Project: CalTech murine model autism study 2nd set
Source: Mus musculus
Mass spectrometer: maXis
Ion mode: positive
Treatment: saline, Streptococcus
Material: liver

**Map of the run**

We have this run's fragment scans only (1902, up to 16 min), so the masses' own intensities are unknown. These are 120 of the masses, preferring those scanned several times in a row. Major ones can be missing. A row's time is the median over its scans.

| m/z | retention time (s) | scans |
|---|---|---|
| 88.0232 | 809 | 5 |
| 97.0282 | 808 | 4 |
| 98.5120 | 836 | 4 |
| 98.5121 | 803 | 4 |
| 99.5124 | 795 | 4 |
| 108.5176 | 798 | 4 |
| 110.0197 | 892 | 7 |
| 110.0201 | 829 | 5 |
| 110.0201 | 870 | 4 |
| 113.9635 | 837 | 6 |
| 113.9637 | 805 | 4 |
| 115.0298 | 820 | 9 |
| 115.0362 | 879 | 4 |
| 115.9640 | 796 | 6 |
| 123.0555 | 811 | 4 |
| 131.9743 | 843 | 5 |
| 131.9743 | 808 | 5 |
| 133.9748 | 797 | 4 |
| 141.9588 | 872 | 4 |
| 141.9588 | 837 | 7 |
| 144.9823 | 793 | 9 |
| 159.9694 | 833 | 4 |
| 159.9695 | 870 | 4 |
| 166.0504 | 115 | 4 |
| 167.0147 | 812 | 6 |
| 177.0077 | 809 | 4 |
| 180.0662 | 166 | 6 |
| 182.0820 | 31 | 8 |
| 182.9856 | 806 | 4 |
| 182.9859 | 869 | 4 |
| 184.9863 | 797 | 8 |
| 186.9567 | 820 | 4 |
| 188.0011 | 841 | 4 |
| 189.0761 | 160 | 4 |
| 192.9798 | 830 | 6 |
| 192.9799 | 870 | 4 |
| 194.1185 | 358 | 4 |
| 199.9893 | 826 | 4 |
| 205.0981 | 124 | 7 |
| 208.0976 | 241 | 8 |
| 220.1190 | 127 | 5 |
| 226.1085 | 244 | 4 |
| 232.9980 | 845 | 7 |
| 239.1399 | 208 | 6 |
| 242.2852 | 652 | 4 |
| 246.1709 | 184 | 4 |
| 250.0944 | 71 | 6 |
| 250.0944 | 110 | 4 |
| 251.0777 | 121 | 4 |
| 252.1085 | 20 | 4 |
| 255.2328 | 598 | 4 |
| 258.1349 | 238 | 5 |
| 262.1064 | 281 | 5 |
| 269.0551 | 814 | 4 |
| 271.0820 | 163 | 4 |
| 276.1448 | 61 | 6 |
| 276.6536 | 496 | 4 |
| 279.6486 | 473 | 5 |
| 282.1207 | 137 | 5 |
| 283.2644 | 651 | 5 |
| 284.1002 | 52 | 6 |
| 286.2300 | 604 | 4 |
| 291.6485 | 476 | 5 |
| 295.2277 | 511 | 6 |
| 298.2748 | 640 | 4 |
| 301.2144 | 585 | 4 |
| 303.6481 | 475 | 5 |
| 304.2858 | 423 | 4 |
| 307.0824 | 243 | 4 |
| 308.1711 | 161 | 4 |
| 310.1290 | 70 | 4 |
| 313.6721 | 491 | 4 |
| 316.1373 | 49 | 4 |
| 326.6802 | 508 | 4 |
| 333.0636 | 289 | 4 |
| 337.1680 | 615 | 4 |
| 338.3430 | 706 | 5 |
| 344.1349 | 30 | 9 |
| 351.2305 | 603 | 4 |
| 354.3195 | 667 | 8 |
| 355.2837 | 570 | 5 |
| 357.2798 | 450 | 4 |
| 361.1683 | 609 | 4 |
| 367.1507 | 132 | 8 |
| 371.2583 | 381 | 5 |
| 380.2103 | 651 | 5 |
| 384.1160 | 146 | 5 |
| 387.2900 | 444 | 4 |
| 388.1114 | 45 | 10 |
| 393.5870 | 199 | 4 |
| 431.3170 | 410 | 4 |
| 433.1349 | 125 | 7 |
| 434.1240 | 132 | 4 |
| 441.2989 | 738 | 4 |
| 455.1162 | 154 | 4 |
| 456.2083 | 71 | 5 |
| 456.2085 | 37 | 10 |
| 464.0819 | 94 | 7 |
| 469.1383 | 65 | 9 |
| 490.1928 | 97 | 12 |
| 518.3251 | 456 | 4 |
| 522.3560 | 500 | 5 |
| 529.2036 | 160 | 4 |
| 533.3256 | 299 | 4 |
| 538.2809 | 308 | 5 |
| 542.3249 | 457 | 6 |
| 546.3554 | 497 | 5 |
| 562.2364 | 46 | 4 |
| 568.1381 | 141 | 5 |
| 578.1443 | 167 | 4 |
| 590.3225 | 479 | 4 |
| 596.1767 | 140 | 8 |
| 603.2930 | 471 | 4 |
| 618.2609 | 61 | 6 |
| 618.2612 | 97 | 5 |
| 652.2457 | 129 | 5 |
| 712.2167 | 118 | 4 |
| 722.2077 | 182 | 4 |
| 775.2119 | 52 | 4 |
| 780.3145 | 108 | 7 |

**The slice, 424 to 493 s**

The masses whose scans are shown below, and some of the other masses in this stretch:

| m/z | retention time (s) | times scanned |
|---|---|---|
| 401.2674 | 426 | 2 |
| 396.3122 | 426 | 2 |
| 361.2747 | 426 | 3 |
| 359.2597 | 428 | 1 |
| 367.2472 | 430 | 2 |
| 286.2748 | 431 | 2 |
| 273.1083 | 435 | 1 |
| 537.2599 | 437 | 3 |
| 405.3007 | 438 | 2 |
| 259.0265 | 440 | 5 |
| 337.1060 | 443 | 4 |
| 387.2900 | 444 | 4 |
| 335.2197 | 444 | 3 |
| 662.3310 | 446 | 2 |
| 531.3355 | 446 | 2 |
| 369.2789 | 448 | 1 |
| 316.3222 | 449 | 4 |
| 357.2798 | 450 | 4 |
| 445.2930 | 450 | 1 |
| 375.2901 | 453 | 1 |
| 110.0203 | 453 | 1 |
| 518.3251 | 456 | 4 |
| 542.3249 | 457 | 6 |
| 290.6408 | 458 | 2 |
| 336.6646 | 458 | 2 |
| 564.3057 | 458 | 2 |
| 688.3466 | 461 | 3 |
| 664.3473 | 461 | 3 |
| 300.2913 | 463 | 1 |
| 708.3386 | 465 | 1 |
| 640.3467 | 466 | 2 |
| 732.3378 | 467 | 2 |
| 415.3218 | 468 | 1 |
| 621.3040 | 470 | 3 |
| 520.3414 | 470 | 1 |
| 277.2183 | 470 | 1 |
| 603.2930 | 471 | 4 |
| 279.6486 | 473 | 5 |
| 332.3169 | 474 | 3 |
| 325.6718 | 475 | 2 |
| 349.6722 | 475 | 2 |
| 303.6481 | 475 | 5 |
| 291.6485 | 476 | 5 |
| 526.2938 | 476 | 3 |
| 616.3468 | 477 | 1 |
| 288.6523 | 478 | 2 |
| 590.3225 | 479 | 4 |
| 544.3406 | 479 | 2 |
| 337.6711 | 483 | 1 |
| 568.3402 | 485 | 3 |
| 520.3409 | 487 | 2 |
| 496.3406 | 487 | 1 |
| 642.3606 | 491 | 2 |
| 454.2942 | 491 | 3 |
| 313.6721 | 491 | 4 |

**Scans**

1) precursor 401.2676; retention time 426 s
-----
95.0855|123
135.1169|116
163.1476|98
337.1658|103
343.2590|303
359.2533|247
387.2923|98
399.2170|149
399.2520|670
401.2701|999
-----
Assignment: By mass alone: 163.1476 C12H19+, 135.1169 C10H15+, 95.0855 C7H11+. No formula scored well. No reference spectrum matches.

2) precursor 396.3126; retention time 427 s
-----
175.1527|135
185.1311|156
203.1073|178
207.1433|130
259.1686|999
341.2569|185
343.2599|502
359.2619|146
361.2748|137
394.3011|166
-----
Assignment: Ion formula C23H42NO4+; adduct and structure open. A better scan would help confirm this. Much of the strong signal is not assigned to this ion.

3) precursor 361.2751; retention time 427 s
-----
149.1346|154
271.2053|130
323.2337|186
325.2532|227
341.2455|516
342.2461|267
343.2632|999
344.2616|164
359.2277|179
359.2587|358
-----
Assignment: Ion formula C23H37O3+; adduct and structure open.

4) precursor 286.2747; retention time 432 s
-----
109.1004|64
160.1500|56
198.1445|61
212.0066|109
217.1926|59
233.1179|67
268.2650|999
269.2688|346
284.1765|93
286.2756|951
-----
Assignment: Ion formula C17H36NO2+; adduct and structure open. Confidence 1.00.
Peak formulas, by exact mass:
m/z 109.1004 C8H13+
m/z 268.2650 C17H34NO+ loss of H2O
m/z 286.2756 precursor
Structure candidates for C17H35NO2 [M+H]+, most likely first:
3-dehydro-15-methylhexadecasphinganine, CC(C)CCCCCCCCCCCC(=O)C(N)CO, p=0.08
not listed, p=0.92

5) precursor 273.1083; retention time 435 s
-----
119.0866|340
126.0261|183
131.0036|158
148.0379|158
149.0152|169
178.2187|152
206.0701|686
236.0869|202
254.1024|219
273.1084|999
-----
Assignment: By mass alone: 119.0866 C9H11+. No formula scored well. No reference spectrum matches.

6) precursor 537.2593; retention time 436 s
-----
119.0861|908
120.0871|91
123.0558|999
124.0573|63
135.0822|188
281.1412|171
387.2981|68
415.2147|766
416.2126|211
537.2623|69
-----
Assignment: By mass alone: 123.0558 C6H7N2O+, 119.0861 C9H11+. No formula scored well. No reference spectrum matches.

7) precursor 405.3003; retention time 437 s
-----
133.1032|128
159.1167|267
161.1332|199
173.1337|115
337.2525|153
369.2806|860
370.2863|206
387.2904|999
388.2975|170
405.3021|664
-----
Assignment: Level 3: C25H40O4 | [M+H]+ | COC(=O)CCC(C)C1CCC2C3CC(=O)C4CC(O)CCC4(C)C3CCC12C or isomer.
Peak formulas, by exact mass:
m/z 159.1167 C12H15+
m/z 161.1332 C12H17+
m/z 173.1337 C13H17+
m/z 337.2525 C24H33O+
m/z 369.2806 C25H37O2+ loss of 2 H2O
m/z 387.2904 C25H39O3+ loss of H2O
m/z 405.3021 precursor

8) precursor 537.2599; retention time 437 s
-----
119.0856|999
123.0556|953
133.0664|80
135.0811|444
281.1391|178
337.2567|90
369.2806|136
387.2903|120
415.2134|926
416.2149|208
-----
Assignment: By mass alone: 135.0811 C9H11O+, 123.0556 C6H7N2O+, 119.0856 C9H11+. No formula scored well. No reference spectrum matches.

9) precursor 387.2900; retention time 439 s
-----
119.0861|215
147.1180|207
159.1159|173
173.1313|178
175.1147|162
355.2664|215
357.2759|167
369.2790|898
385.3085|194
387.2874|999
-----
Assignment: Mass differences fit H2O to 369.2790. Ranked ion formulas (unconfirmed): C25H39O3+ 0.78. Under C25H39O3+: fragment formulas: 369.2790 C25H37O2+, 147.1180 C11H15+, 119.0861 C9H11+. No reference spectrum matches.

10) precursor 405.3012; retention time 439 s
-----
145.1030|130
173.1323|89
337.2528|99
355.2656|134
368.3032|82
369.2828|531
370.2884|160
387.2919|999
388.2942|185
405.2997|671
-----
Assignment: Likely formula C25H40O4 ([M+H]+, ion C25H41O4+). A better scan would help confirm this. Confidence 0.73.
Peak formulas, by exact mass:
m/z 173.1323 C13H17+
m/z 337.2528 C24H33O+
m/z 355.2656 C24H35O2+
m/z 387.2919 C25H39O3+ loss of H2O
m/z 405.2997 precursor
Structure candidates for C25H40O4 [M+H]+, most likely first:
COC(=O)CCC(C)C1CCC2C3C(=O)CC4CC(O)CCC4(C)C3CCC12C, p=0.08
COC(=O)CCC(C)C1CCC2C3CC(=O)C4CC(O)CCC4(C)C3CCC12C, p=0.07
COC(=O)CCC(C)C1CCC2C3CCC4CC(O)CCC4(C)C3C3OC3C12C, p=0.05
7b-Hydroxy-3-oxo-5b-cholan-24-oate, COC(=O)CCC(C)C1CCC2C3C(O)CC4CC(=O)CCC4(C)C3CCC12C, p=0.05
not listed, p=0.75

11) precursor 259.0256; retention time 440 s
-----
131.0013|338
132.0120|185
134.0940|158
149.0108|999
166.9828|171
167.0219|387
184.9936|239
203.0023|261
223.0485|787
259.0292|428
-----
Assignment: Reads as metal adduct ion. Confidence 0.63.

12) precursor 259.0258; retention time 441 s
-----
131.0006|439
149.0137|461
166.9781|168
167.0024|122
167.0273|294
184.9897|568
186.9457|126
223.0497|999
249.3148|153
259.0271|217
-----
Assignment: Probably not a sample metabolite as such: iron adduct ion, FeC9H15O5+. A better scan would help confirm this. Confidence 0.74.

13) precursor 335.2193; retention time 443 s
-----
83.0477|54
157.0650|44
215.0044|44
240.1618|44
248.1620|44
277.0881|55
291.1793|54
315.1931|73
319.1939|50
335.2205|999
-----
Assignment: Ion formula probably C18H32NaO4+. A better scan would help confirm this.

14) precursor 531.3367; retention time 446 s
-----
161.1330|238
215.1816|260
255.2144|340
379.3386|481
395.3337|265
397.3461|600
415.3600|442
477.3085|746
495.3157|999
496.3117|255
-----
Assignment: Ion formula probably C28H51O7S+. Confidence 0.80.
Peak formulas, by exact mass:
m/z 161.1330 C12H17+
m/z 255.2144 C16H31S+
m/z 379.3386 C25H47S+
m/z 395.3337 C25H47OS+
m/z 415.3600 C25H51O2S+
m/z 495.3157 C28H47O5S+ loss of 2 H2O

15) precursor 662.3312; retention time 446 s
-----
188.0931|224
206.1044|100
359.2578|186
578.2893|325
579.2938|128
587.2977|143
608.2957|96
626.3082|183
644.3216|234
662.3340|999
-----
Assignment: Ion formula probably C36H49NNaO9+. Confidence 0.68.
Peak formulas, by exact mass:
m/z 188.0931 C8H14NO4+
m/z 587.2977 C34H44NaO7+ loss of C2H5NO2
m/z 608.2957 C33H45NaO9+•
m/z 644.3216 C36H47NNaO8+ loss of H2O
m/z 662.3340 precursor

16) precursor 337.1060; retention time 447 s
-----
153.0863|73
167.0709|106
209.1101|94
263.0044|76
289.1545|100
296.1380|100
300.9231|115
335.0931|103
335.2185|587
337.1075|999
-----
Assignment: No formula scored well. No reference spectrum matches.

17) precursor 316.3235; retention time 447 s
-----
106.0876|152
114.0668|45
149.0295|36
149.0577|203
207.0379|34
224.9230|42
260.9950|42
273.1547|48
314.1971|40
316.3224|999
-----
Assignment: Ion formula probably C19H42NO2+. A better scan would help confirm this.

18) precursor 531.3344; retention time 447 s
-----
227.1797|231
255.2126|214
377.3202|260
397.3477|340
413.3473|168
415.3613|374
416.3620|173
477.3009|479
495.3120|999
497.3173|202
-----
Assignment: Ion formula probably C31H47O7+. Confidence 0.55.
Peak formulas, by exact mass:
m/z 227.1797 C17H23+
m/z 377.3202 C28H41+
m/z 397.3477 C28H45O+
m/z 477.3009 C31H41O4+ loss of 3 H2O
m/z 495.3120 C31H43O5+ loss of 2 H2O

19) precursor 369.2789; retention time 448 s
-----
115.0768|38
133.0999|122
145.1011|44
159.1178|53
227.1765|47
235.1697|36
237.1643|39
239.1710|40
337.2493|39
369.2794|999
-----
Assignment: Ion formula probably C25H37O2+.

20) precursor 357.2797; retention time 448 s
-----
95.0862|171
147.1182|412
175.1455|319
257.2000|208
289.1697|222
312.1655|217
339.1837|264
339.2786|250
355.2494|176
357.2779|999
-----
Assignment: Ion formula probably C24H37O2+. A better scan would help confirm this. Much of the strong signal is not assigned to this ion.

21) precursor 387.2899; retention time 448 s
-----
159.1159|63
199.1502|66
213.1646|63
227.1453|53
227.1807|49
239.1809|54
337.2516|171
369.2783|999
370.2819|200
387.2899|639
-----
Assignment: Ion formula C25H39O3+; adduct and structure open. Confidence 1.00.
Peak formulas, by exact mass:
m/z 213.1646 C16H21+
m/z 227.1807 C17H23+
m/z 239.1809 C18H23+
m/z 337.2516 C24H33O+
m/z 369.2783 C25H37O2+ loss of H2O
m/z 387.2899 precursor

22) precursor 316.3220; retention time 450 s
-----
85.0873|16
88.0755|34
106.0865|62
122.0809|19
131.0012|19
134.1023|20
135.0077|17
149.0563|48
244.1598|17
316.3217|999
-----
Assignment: Ion formula probably C19H42NO2+.

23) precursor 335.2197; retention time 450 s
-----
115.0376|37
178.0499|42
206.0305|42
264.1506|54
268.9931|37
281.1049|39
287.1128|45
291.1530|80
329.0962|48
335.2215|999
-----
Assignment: Ion formula probably C18H32NaO4+. A better scan would help confirm this.

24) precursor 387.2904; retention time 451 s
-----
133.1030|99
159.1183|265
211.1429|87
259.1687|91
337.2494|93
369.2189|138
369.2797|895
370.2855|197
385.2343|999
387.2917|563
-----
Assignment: Ion formula C25H39O3+; adduct and structure open.

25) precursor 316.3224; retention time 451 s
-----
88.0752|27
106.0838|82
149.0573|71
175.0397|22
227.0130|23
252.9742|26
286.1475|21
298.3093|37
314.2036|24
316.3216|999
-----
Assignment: Ion formula probably C19H42NO2+.

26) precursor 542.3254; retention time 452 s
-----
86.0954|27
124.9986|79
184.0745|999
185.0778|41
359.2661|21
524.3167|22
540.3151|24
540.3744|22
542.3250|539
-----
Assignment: Likely the lipid LPC 20:5 (C28H48NO7P, [M+H]+). A better scan would help confirm this. Confidence 0.77.
Peak formulas, by exact mass:
m/z 184.0745 C5H15NO4P+
m/z 542.3250 precursor

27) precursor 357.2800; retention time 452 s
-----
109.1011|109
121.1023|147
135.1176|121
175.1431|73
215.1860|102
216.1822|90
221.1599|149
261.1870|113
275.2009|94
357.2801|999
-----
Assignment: Ion formula probably C24H37O2+.

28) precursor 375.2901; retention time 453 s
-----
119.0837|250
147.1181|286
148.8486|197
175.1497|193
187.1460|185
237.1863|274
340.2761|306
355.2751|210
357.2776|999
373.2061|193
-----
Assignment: Ion formula C24H39O3+; adduct and structure open. Much of the strong signal is not assigned to this ion.

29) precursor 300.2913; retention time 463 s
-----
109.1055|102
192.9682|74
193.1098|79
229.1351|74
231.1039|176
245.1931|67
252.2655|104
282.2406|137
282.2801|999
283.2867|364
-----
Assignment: Likely formula C18H37NO2 ([M+H]+, ion C18H38NO2+). Confidence 0.73.
Peak formulas, by exact mass:
m/z 282.2801 C18H36NO+ loss of H2O

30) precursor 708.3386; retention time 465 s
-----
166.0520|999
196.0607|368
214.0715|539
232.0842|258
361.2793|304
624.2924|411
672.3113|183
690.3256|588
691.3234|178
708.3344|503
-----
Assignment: C38H45F3N5O5+ fits the precursor's mass; [M+H]+ of C38H44F3N5O5. Structure not assigned.
Peak formulas, by exact mass:
m/z 196.0607 C9H10NO4+
m/z 214.0715 C9H12NO5+
m/z 624.2924 C36H41F3NO5+ loss of C2H4N4
m/z 672.3113 C38H42F2N4O5+•
m/z 690.3256 C38H43F3N5O4+ loss of H2O
m/z 708.3344 precursor

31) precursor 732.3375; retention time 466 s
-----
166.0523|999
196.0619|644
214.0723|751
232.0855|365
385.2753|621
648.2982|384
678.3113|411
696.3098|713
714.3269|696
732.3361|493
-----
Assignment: Formula C35H44F3N7O7 ([M+H]+), rings plus double bonds: 16. No structure assigned.
Peak formulas, by exact mass:
m/z 678.3113 C33H43F3N5O7+ loss of C2H2N2
m/z 714.3269 C35H43F3N7O6+ loss of H2O
m/z 732.3361 precursor

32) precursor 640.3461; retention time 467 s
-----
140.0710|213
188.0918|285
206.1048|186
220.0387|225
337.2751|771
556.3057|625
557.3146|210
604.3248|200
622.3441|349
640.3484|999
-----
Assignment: Likely formula C29H54NO12P ([M+H]+, ion C29H55NO12P+). Confidence 0.93. Likely class: Glycerophospholipids.
Peak formulas, by exact mass:
m/z 140.0710 C7H10NO2+
m/z 188.0918 C8H14NO4+
m/z 337.2751 C21H37O3+
m/z 556.3057 C28H47NO8P+
m/z 557.3146 C28H48NO8P+•
m/z 604.3248 C29H51NO10P+ loss of 2 H2O
m/z 640.3484 precursor
Structure candidates for C29H54NO12P [M+H]+, most likely first:
CCCCCC=CCC=CCCCCCCCC(=O)OCC(O)COP(=O)(O)OCCNCC1(O)OCC(O)C(O)C1O, p=0.44
CCCCCC=CCC=CCCCCCCCC(=O)OC(CO)COP(=O)(O)OCCNCC1(O)OCC(O)C(O)C1O, p=0.27
Hexosyl LPE 18:2, CCCCCC=CCC=CCCCCCCCC(=O)OC(CO)COP(=O)(O)OCCNC1OC(CO)C(O)C(O)C1O, p=0.06
not listed, p=0.23

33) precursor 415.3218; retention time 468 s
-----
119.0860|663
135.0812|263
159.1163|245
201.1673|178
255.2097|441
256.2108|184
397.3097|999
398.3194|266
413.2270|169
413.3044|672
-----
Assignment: Mass differences fit H2O to 397.3097. Ranked ion formulas (unconfirmed): C27H43O3+ 0.96. Under C27H43O3+: fragments: 397.3097 C27H41O2+, 159.1163 C12H15+, 135.0812 C9H11O+, 119.0860 C9H11+. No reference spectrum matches.

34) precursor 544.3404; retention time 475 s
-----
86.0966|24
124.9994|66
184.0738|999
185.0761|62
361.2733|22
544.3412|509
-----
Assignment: Likely formula C28H50NO7P ([M+H]+, ion C28H51NO7P+). Confidence 0.97. Likely class: Glycerophospholipids.
Peak formulas, by exact mass:
m/z 124.9994 C2H6O4P+
m/z 184.0738 C5H15NO4P+
m/z 544.3412 precursor

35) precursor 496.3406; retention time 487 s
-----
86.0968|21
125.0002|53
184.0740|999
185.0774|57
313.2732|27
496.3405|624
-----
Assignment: Ion formula C24H51NO7P+; adduct and structure open. Confidence 0.99. Likely class: Glycerophospholipids.
Peak formulas, by exact mass:
m/z 125.0002 C2H6O4P+
m/z 184.0740 C5H15NO4P+
m/z 496.3405 precursor

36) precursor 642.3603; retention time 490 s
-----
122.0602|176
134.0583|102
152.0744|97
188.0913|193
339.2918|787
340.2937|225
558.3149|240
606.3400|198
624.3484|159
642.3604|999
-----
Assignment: Formula C33H45F2N7O4 ([M+H]+), rings plus double bonds: 14. No structure assigned.
Peak formulas, by exact mass:
m/z 122.0602 C7H8NO+
m/z 606.3400 C33H42F2N7O2+ loss of 2 H2O
m/z 624.3484 C33H44F2N7O3+ loss of H2O
m/z 642.3604 precursor

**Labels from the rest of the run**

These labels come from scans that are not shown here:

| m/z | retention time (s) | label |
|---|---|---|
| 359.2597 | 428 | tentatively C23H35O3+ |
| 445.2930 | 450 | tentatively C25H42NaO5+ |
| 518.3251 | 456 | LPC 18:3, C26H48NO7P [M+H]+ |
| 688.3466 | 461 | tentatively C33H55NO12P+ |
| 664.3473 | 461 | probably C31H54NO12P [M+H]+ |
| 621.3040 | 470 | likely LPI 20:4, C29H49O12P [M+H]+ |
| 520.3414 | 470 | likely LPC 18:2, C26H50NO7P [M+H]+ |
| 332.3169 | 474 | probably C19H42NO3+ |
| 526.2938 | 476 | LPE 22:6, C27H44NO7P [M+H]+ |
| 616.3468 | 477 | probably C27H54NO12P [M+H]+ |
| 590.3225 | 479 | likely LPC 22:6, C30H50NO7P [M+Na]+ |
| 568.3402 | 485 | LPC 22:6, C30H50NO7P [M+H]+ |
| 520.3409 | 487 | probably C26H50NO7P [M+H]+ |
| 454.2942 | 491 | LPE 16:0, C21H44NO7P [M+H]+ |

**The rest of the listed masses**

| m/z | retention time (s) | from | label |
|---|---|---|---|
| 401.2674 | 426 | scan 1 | unlabelled |
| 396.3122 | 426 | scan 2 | probably C23H42NO4+ (the spectrum may be mixed) |
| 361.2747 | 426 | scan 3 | probably C23H37O3+ |
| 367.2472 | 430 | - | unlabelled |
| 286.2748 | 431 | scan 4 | C17H36NO2+ |
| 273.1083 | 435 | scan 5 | unlabelled |
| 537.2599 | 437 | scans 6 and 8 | unlabelled |
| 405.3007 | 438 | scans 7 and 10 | tentatively COC(=O)CCC(C)C1CCC2C3CC(=O)C4CC(O)CCC4(C)C3CCC12C or an isomer, C25H40O4 [M+H]+ |
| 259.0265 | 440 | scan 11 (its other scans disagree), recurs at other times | probably a metal adduct ion (perhaps background, or a peak's tail) |
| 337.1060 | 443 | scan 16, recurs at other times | unlabelled (perhaps background, or a peak's tail) |
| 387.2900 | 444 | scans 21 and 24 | C25H39O3+ |
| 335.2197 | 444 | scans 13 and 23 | tentatively C18H32NaO4+ |
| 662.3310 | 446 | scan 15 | tentatively C36H49NNaO9+ |
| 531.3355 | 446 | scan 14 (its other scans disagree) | tentatively C28H51O7S+ |
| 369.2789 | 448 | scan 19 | tentatively C25H37O2+ |
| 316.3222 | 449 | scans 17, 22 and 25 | tentatively C19H42NO2+ |
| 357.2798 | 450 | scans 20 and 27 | tentatively C24H37O2+ (the spectrum may be mixed) |
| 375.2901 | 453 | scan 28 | probably C24H39O3+ (the spectrum may be mixed) |
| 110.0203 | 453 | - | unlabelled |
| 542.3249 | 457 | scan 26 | likely LPC 20:5, C28H48NO7P [M+H]+ |
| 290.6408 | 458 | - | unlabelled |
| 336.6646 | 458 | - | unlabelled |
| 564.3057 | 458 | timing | probably [M+Na]+ of the molecule that gives 542.3249 (likely LPC 20:5) |
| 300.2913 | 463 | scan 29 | probably C18H37NO2 [M+H]+ |
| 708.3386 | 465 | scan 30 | probably C38H44F3N5O5 [M+H]+ |
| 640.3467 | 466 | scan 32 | probably C29H54NO12P [M+H]+ |
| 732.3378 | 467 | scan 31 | probably C35H44F3N7O7 [M+H]+ |
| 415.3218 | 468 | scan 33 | unlabelled |
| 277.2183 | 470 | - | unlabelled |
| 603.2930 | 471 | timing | probably [M+H-H2O]+ of the molecule that gives 621.3040 (likely LPI 20:4) |
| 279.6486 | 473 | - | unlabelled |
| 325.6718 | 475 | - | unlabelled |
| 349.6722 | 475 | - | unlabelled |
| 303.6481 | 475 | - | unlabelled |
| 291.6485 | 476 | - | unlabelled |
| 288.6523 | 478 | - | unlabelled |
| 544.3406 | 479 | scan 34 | probably C28H50NO7P [M+H]+ |
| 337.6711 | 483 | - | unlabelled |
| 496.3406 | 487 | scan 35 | C24H51NO7P+ |
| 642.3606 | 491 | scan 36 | probably C33H45F2N7O4 [M+H]+ |
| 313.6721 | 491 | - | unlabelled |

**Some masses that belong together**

- At 457 s, 2 masses probably come from one molecule, likely LPC 20:5 (C28H48NO7P): 542.3249 [M+H]+ and 564.3057 [M+Na]+.
- At 470 s, 2 masses probably come from one molecule, likely LPI 20:4 (C29H49O12P): 621.3040 [M+H]+ and 603.2930 [M+H-H2O]+.